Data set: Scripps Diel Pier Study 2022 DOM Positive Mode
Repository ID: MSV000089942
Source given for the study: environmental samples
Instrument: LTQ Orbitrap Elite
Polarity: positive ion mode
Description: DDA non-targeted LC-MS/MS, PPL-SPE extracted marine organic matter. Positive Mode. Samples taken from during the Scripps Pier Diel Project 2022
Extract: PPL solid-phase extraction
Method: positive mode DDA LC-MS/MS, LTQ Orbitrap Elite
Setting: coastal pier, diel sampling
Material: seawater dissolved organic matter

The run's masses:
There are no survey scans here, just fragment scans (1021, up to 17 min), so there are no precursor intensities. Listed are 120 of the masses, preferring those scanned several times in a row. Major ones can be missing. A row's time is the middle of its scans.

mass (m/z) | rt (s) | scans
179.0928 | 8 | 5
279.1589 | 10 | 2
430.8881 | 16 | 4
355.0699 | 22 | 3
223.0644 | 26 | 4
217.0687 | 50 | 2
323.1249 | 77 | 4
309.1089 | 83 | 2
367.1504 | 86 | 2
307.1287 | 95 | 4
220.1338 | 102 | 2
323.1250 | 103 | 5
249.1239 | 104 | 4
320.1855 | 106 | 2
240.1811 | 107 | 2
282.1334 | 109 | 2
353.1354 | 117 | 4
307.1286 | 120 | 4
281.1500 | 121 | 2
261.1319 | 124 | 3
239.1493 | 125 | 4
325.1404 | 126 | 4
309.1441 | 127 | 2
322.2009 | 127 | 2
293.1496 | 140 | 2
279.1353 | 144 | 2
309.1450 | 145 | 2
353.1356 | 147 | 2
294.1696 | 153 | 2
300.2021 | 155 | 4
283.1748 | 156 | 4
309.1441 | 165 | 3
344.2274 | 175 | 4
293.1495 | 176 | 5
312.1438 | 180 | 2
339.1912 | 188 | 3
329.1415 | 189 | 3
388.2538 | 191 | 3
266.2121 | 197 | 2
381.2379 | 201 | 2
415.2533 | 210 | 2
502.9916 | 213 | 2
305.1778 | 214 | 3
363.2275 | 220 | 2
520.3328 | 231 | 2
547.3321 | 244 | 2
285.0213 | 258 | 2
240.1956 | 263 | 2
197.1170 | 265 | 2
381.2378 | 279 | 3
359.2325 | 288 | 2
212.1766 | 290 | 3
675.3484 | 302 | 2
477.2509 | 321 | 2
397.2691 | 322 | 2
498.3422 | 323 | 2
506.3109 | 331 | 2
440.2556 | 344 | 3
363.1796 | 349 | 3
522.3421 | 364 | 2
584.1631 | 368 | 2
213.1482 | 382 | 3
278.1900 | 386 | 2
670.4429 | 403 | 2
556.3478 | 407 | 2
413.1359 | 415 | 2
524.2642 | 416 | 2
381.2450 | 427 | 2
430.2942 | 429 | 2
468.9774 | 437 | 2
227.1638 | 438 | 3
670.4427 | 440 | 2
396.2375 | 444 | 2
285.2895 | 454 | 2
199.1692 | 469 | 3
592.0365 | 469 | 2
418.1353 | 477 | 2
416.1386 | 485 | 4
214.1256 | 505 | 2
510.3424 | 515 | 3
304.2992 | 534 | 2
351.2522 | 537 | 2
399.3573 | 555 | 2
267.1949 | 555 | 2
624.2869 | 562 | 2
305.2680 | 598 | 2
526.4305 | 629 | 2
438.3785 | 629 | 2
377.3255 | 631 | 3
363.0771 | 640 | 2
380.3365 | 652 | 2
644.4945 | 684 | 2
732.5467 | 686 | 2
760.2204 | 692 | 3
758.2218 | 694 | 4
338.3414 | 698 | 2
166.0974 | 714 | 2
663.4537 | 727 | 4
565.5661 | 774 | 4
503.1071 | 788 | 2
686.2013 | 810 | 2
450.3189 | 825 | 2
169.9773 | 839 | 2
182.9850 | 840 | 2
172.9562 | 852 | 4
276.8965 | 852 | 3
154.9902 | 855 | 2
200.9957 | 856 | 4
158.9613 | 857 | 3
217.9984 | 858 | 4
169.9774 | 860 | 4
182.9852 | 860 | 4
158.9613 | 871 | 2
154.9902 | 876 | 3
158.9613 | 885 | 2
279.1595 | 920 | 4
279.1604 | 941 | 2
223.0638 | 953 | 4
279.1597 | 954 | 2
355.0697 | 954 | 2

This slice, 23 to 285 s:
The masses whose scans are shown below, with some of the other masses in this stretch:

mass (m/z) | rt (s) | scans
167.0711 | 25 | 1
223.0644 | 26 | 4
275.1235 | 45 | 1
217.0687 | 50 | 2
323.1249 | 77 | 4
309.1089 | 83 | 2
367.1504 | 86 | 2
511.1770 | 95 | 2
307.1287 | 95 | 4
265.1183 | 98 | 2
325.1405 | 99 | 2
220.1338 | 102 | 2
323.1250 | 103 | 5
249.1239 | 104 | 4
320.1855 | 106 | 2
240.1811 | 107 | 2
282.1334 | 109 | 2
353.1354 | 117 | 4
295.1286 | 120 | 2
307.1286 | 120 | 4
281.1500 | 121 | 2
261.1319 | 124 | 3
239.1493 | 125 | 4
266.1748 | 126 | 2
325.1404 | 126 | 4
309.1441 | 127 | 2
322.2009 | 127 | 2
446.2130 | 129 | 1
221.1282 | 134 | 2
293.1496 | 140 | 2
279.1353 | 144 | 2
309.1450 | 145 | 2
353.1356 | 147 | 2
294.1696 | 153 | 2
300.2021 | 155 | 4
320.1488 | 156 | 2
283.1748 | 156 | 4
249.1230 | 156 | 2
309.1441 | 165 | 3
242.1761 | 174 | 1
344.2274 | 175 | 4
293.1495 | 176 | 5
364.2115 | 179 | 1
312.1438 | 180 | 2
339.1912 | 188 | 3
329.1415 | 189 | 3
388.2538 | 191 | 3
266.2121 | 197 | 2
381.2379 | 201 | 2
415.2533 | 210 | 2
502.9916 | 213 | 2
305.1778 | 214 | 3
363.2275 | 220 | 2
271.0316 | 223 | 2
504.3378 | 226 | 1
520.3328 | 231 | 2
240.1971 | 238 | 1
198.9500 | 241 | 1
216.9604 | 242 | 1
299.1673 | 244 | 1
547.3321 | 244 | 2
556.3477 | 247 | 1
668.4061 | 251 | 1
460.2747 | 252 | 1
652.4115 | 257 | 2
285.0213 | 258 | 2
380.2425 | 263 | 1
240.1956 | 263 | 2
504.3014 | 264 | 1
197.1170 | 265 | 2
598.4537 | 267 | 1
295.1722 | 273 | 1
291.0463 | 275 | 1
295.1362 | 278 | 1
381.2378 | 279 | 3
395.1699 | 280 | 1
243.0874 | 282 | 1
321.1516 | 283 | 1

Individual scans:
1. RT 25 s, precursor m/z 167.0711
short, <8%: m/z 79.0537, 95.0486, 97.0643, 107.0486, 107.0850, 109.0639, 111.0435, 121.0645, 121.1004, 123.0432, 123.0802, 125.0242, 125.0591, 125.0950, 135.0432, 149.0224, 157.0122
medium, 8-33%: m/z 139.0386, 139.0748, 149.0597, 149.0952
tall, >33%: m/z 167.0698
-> Losses from the precursor: H2O to 149.0597, CO to 139.0748, C2H4 to 139.0386, C2H2O to 125.0591. By mass alone: 139.0748 C8H11O2+, 139.0386 C7H7O3+, 125.0591 C7H9O2+, 123.0802 C8H11O+, 123.0432 C7H7O2+, 121.0645 C8H9O+, 111.0435 C6H7O2+, 109.0639 C7H9O+, 107.0850 C8H11+, 107.0486 C7H7O+, 97.0643 C6H9O+, 95.0486 C6H7O+, 79.0537 C6H7+.

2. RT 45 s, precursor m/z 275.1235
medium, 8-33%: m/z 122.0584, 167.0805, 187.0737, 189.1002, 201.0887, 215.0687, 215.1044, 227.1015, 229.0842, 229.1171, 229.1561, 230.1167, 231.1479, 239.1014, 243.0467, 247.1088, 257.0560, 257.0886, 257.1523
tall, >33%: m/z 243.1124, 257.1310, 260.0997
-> Losses from the precursor: 2 H2O to 239.1014, CH2O2 to 229.1171. By mass alone: 167.0805 C8H11N2O2+.

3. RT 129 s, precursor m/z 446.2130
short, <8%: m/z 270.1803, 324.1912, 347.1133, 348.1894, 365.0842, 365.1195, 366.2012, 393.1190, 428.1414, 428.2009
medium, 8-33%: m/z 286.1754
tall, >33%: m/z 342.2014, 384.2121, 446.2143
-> Losses from the precursor: H2O to 428.2009. Tentative formulas, best first: C19H32N3O9+, score 0.79. If right, neutral C19H31N3O9, [M+H]+. Under C19H32N3O9+: peaks explained: 428.2009 C19H30N3O8+, 384.2121 C18H30N3O6+, 366.2012 C18H28N3O5+, 348.1894 C18H26N3O4+, 342.2014 C16H28N3O5+, 324.1912 C16H26N3O4+, 286.1754 C13H24N3O4+.

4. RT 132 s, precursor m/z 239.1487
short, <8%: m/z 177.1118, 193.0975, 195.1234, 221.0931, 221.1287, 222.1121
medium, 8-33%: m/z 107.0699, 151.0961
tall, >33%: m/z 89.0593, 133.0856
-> Likely pentaethylene glycol, OCCOCCOCCOCCOCCO (C10H22O6, [M+H]+). Confidence 0.83. Likely class: Organooxygen compounds.
Ranked candidates for C10H22O6 [M+H]+:
pentaethylene glycol, OCCOCCOCCOCCOCCO: 0.83
other: 0.17
Assigned peaks:
177.1118 = C8H17O4+ from *CCOCCOCCOCCO
151.0961 = C6H15O4+ from *OCCOCCOCCO
133.0856 = C6H13O3+ from *CCOCCOCCO
107.0699 = C4H11O3+ from *OCCOCCO
89.0593 = C4H9O2+ from *CCOCCO

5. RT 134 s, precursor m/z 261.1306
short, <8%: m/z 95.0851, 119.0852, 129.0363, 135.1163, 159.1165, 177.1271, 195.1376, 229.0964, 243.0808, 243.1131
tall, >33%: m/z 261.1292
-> Comes out with scan 4, and together they fit one molecule, C10H22O6, as [M+H]+ there and [M+Na]+ here. That would make the ion C10H22NaO6+.

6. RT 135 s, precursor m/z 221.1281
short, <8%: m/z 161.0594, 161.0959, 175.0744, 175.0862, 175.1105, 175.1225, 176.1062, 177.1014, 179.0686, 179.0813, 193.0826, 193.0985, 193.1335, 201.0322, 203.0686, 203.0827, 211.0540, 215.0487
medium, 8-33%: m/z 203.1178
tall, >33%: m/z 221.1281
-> C12H17N2O2+; most likely C12H16N2O2 as [M+H]+. No structure assigned. Confidence 0.75.
Ranked candidates for C12H16N2O2 [M+H]+:
Collacyclumine C, CC1=C2NC(C)(C)C(=O)C2=NC(C)(C)C1=O: 0.06
4-(5,6,7,8-tetrahydro-1,8-naphthyridin-2-yl)butanoic acid, O=C(O)CCCc1ccc2c(n1)NCCC2: 0.04
other: 0.90
Assigned peaks:
221.1281 = precursor
203.1178 = C12H15N2O+ (loss of H2O)
193.1335 = C11H17N2O+ (loss of CO)
179.0813 = C9H11N2O2+ (loss of C3H6)
177.1014 = C10H13N2O+ (loss of C2H4O)
176.1062 = C11H14NO+ (loss of CH3NO)
175.1225 = C11H15N2+ (loss of CH2O2)
175.0862 = C10H11N2O+ (loss of C2H6O)
175.0744 = C11H11O2+ (loss of CH6N2)
161.0959 = C11H13O+ (loss of CH4N2O)
161.0594 = C10H9O2+ (loss of C2H8N2)

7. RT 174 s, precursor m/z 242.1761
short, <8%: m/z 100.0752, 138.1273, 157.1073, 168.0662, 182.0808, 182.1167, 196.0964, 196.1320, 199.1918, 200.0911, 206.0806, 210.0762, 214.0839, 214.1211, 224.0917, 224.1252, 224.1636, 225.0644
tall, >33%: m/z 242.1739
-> By mass alone: 138.1273 C9H16N+, 100.0752 C5H10NO+.

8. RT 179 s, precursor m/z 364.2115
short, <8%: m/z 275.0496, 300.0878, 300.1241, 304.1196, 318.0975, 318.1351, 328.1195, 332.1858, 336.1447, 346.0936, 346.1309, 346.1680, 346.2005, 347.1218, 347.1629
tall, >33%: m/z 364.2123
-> Best ion formula, uncertain: C20H30NO5+. This ion alone may not settle the call.

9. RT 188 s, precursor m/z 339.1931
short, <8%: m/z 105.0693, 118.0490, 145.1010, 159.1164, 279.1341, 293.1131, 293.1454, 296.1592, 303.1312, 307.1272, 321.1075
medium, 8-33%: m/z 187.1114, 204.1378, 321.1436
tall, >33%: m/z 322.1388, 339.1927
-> By mass alone: 159.1164 C12H15+, 145.1010 C11H13+, 105.0693 C8H9+.

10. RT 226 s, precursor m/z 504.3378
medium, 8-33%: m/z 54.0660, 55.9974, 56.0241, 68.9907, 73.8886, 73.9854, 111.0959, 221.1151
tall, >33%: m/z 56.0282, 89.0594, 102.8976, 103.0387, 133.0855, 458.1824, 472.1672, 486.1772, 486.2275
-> Best ion formula, uncertain: C22H50NO11+. A better scan would help confirm this.

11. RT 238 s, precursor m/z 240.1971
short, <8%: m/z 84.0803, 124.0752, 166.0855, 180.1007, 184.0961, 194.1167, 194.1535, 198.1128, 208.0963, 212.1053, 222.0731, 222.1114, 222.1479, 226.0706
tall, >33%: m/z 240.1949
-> By mass alone: 124.0752 C7H10NO+, 84.0803 C5H10N+.

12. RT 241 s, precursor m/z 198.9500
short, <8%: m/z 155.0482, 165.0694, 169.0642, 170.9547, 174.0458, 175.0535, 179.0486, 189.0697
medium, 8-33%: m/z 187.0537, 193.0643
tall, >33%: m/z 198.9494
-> Best ion formula, uncertain: C6H4BrN2O+. This ion alone may not settle the call.

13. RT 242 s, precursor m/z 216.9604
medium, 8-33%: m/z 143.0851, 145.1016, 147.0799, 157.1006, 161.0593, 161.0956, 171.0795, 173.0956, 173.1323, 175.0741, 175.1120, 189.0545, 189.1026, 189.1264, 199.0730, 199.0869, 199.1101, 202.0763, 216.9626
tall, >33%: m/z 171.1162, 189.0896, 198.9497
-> Composition C6H6BrN2O2+; not identified further. A better scan would help confirm this.

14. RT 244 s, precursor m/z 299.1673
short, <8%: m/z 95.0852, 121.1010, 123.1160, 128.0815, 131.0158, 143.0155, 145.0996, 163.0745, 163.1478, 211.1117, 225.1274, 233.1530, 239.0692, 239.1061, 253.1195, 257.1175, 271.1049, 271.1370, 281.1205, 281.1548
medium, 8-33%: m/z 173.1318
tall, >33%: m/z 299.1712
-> Losses from the precursor: H2O to 281.1548. By mass alone: 163.1478 C12H19+, 128.0815 C5H10N3O+, 123.1160 C9H15+, 121.1010 C9H13+, 95.0852 C7H11+.

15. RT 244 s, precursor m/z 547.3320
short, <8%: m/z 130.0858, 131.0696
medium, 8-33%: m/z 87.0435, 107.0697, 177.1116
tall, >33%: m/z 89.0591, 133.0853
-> Likely dodecaethylene glycol, OCCOCCOCCOCCOCCOCCOCCOCCOCCOCCOCCOCCO (C24H50O13, [M+H]+). Confidence 0.84.
Ranked candidates for C24H50O13 [M+H]+:
dodecaethylene glycol, OCCOCCOCCOCCOCCOCCOCCOCCOCCOCCOCCOCCO: 0.84
other: 0.16
Assigned peaks:
177.1116 = C8H17O4+ from *CCOCCOCCOCCO
133.0853 = C6H13O3+ from *CCOCCOCCO
131.0696 = C6H11O3+
107.0697 = C4H11O3+ from *OCCOCCO
89.0591 = C4H9O2+ from *CCOCCO
87.0435 = C4H7O2+

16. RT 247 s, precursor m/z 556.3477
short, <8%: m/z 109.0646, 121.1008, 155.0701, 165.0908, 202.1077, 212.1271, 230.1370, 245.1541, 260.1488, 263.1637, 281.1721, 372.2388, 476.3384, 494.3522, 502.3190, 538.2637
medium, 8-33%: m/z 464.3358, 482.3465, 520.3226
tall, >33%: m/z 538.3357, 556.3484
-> Losses from the precursor: H2O to 538.3357, C2H2O3 to 482.3465. By mass alone: 155.0701 C8H11O3+, 121.1008 C9H13+.

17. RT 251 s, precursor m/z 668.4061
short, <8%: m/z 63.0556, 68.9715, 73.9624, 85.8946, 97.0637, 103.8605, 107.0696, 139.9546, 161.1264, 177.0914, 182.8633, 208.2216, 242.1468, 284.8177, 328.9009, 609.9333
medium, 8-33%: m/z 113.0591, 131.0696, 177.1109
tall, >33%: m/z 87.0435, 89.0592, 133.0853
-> By mass alone: 133.0853 C6H13O3+, 131.0696 C6H11O3+, 113.0591 C6H9O2+, 107.0696 C4H11O3+, 89.0592 C4H9O2+, 87.0435 C4H7O2+.

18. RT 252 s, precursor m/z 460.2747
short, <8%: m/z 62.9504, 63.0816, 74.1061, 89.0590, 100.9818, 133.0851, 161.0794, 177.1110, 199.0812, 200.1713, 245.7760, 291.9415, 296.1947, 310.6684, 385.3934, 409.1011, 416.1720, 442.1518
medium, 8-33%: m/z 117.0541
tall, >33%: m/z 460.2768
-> By mass alone: 133.0851 C6H13O3+, 117.0541 C5H9O3+, 89.0590 C4H9O2+.

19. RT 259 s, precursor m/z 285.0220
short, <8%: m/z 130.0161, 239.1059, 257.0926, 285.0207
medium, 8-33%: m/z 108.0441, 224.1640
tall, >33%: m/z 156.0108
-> Tentative formulas, best first: C15H7ClFN2O+, score 0.18.

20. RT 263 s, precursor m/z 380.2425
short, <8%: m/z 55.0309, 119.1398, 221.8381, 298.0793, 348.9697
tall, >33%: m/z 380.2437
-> Best ion formula, uncertain: C21H34NO5+.

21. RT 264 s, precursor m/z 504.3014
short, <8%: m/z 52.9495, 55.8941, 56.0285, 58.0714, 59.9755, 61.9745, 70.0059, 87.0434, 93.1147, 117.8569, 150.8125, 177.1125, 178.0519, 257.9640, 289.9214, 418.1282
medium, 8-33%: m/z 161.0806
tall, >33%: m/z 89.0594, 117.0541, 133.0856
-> Likely COC(=O)COCCOCCOCCOCCOCCOCCOCCOCCOCCO (C21H42O12, [M+NH4]+). Confidence 0.76.
Ranked candidates for C21H42O12 [M+NH4]+:
COC(=O)COCCOCCOCCOCCOCCOCCOCCOCCOCCO: 0.76
other: 0.24
Assigned peaks:
161.0806 = C7H13O4+
133.0856 = C6H13O3+ from *CCOCCOCCO
117.0541 = C5H9O3+
89.0594 = C4H9O2+ from *CCOCCO
87.0434 = C4H7O2+

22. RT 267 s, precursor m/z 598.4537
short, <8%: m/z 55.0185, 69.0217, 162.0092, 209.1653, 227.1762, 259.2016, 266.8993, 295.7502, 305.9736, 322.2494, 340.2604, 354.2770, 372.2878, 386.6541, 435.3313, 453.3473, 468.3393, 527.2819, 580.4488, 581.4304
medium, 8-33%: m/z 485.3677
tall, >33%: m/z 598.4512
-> Tentative formulas, best first: C34H61N3NaO4+, score 0.26.

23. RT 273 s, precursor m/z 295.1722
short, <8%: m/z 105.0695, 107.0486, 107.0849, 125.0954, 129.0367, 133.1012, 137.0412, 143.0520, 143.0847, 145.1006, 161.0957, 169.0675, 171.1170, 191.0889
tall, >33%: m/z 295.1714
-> Tentative formulas, best first: C17H27O2S+, score 0.89. Under C17H27O2S+: assigned product ions: 191.0889 C12H15S+, 171.1170 C13H15+, 169.0675 C9H13OS+, 161.0957 C11H13O+, 145.1006 C11H13+, 143.0847 C11H11+, 143.0520 C7H11OS+, 137.0412 C8H9S+, 133.1012 C10H13+, 129.0367 C6H9OS+, 125.0954 C8H13O+, 107.0849 C8H11+, 107.0486 C7H7O+, 105.0695 C8H9+.

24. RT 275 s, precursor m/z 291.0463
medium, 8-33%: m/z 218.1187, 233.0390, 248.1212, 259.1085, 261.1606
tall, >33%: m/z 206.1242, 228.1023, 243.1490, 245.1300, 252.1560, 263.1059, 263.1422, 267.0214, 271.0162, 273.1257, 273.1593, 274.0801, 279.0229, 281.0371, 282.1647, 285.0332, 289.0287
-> Reads as metal adduct ion. Confidence 0.51.

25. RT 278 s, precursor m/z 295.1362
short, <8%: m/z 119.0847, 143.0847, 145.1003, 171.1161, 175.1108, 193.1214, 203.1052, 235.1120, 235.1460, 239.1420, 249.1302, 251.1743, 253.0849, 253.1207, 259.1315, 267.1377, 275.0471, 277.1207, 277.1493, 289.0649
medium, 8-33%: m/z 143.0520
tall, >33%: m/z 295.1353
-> Tentative formulas, best first: C16H23O3S+, score 0.67. Under C16H23O3S+: assigned ions: 259.1315 C16H19O3+, 249.1302 C15H21OS+, 193.1214 C12H17O2+, 175.1108 C12H15O+, 171.1161 C13H15+, 143.0847 C11H11+, 143.0520 C7H11OS+, 119.0847 C9H11+.

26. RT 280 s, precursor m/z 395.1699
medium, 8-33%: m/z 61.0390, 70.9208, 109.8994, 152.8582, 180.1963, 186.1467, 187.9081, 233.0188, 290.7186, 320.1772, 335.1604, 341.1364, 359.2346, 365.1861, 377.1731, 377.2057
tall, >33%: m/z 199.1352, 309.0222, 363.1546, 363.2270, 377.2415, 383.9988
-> Losses from the precursor: 3 H2O to 341.1364.

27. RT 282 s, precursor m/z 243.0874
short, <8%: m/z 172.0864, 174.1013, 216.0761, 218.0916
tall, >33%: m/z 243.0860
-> [M+H]+ of C12H10N4O2; best candidate, uncertain: lumichrome, Cc1cc2nc3[nH]c(=O)[nH]c(=O)c3nc2cc1C. Confidence 0.60.
Ranked candidates for C12H10N4O2 [M+H]+:
lumichrome, Cc1cc2nc3[nH]c(=O)[nH]c(=O)c3nc2cc1C: 0.60
9,10-dimethylbenzo[g]pteridine-2,4-dione, Cc1cccc2nc3c(=O)[nH]c(=O)nc-3n(C)c12: 0.10
Cc1cc(C)c2nc3c(=O)[nH][nH]c(=O)c3nc2c1: 0.05
other: 0.25
Assigned peaks:
243.0860 = precursor
216.0761 = C11H10N3O2+ (loss of HCN)
172.0864 = C10H10N3+ (loss of C2HNO2)

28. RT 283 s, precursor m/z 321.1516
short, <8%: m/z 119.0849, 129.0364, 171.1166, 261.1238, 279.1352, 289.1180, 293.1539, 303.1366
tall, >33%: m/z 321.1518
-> By mass alone: 171.1166 C13H15+, 119.0849 C9H11+.

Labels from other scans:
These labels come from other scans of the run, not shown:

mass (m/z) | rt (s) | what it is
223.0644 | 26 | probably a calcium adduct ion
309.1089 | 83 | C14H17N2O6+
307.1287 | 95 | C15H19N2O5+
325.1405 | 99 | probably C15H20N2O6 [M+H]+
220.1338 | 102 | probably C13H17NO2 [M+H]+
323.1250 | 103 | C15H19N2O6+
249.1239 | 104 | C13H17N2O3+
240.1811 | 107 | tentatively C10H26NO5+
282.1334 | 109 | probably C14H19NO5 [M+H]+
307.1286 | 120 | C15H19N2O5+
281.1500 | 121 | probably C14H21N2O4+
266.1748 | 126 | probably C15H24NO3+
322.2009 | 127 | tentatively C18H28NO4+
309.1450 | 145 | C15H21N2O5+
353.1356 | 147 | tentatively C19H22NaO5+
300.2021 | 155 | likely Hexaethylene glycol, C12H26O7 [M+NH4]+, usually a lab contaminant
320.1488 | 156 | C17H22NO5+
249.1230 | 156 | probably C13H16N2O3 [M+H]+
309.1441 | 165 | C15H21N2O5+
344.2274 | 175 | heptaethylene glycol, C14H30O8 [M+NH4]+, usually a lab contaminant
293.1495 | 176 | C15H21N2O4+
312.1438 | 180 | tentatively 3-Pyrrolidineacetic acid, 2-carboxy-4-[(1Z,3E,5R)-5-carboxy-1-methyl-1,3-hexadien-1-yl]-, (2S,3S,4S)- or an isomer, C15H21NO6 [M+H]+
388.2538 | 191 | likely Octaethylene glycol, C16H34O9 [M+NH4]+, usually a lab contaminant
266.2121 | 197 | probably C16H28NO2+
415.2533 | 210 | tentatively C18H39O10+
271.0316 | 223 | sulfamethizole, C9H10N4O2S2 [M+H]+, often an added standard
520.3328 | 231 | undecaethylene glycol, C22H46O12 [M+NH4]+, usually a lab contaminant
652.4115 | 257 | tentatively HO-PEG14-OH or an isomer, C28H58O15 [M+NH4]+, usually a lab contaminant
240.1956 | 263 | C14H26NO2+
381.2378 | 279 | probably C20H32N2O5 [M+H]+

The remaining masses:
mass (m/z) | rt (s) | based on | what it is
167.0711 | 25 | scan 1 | not assigned
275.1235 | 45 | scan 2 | not assigned
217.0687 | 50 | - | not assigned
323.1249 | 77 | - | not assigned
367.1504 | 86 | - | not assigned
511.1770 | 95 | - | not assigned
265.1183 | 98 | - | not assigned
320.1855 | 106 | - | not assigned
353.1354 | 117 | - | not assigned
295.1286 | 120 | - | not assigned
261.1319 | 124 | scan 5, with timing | probably [M+Na]+ of the molecule that gives 239.1493 (likely pentaethylene glycol), usually a lab contaminant
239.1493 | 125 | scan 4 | likely pentaethylene glycol, C10H22O6 [M+H]+, usually a lab contaminant
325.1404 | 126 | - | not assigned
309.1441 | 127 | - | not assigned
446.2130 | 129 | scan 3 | not assigned
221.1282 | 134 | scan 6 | probably C12H16N2O2 [M+H]+
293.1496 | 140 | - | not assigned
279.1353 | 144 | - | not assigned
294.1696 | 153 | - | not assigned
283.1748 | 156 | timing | probably [M+H]+ of the molecule that gives 300.2021 (likely Hexaethylene glycol), usually a lab contaminant
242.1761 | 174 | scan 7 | not assigned
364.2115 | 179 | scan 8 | tentatively C20H30NO5+
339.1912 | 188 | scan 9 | not assigned
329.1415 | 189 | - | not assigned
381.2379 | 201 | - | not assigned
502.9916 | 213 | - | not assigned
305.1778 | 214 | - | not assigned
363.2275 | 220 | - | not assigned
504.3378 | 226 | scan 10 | tentatively C22H50NO11+
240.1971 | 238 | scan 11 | not assigned
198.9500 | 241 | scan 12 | tentatively C6H4BrN2O+
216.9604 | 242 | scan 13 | probably C6H6BrN2O2+
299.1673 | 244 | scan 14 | not assigned
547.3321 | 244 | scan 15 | likely dodecaethylene glycol, C24H50O13 [M+H]+, usually a lab contaminant
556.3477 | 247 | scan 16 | not assigned
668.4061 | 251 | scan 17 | not assigned
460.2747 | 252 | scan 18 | not assigned
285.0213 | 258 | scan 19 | not assigned
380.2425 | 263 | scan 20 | tentatively C21H34NO5+
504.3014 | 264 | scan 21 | likely COC(=O)COCCOCCOCCOCCOCCOCCOCCOCCOCCO, C21H42O12 [M+NH4]+, usually a lab contaminant
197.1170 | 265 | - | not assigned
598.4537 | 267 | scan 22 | not assigned
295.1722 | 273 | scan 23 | not assigned
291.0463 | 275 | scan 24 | probably a metal adduct ion
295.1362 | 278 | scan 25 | not assigned
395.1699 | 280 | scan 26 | not assigned
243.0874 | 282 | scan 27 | tentatively lumichrome, C12H10N4O2 [M+H]+
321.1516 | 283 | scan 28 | not assigned

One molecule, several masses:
- At 125 s, 2 masses probably come from one molecule, likely pentaethylene glycol (C10H22O6), usually a lab contaminant: 239.1493 [M+H]+ and 261.1319 [M+Na]+.
- At 155 s, 2 masses probably come from one molecule, likely Hexaethylene glycol (C12H26O7), usually a lab contaminant: 300.2021 [M+NH4]+ and 283.1748 [M+H]+.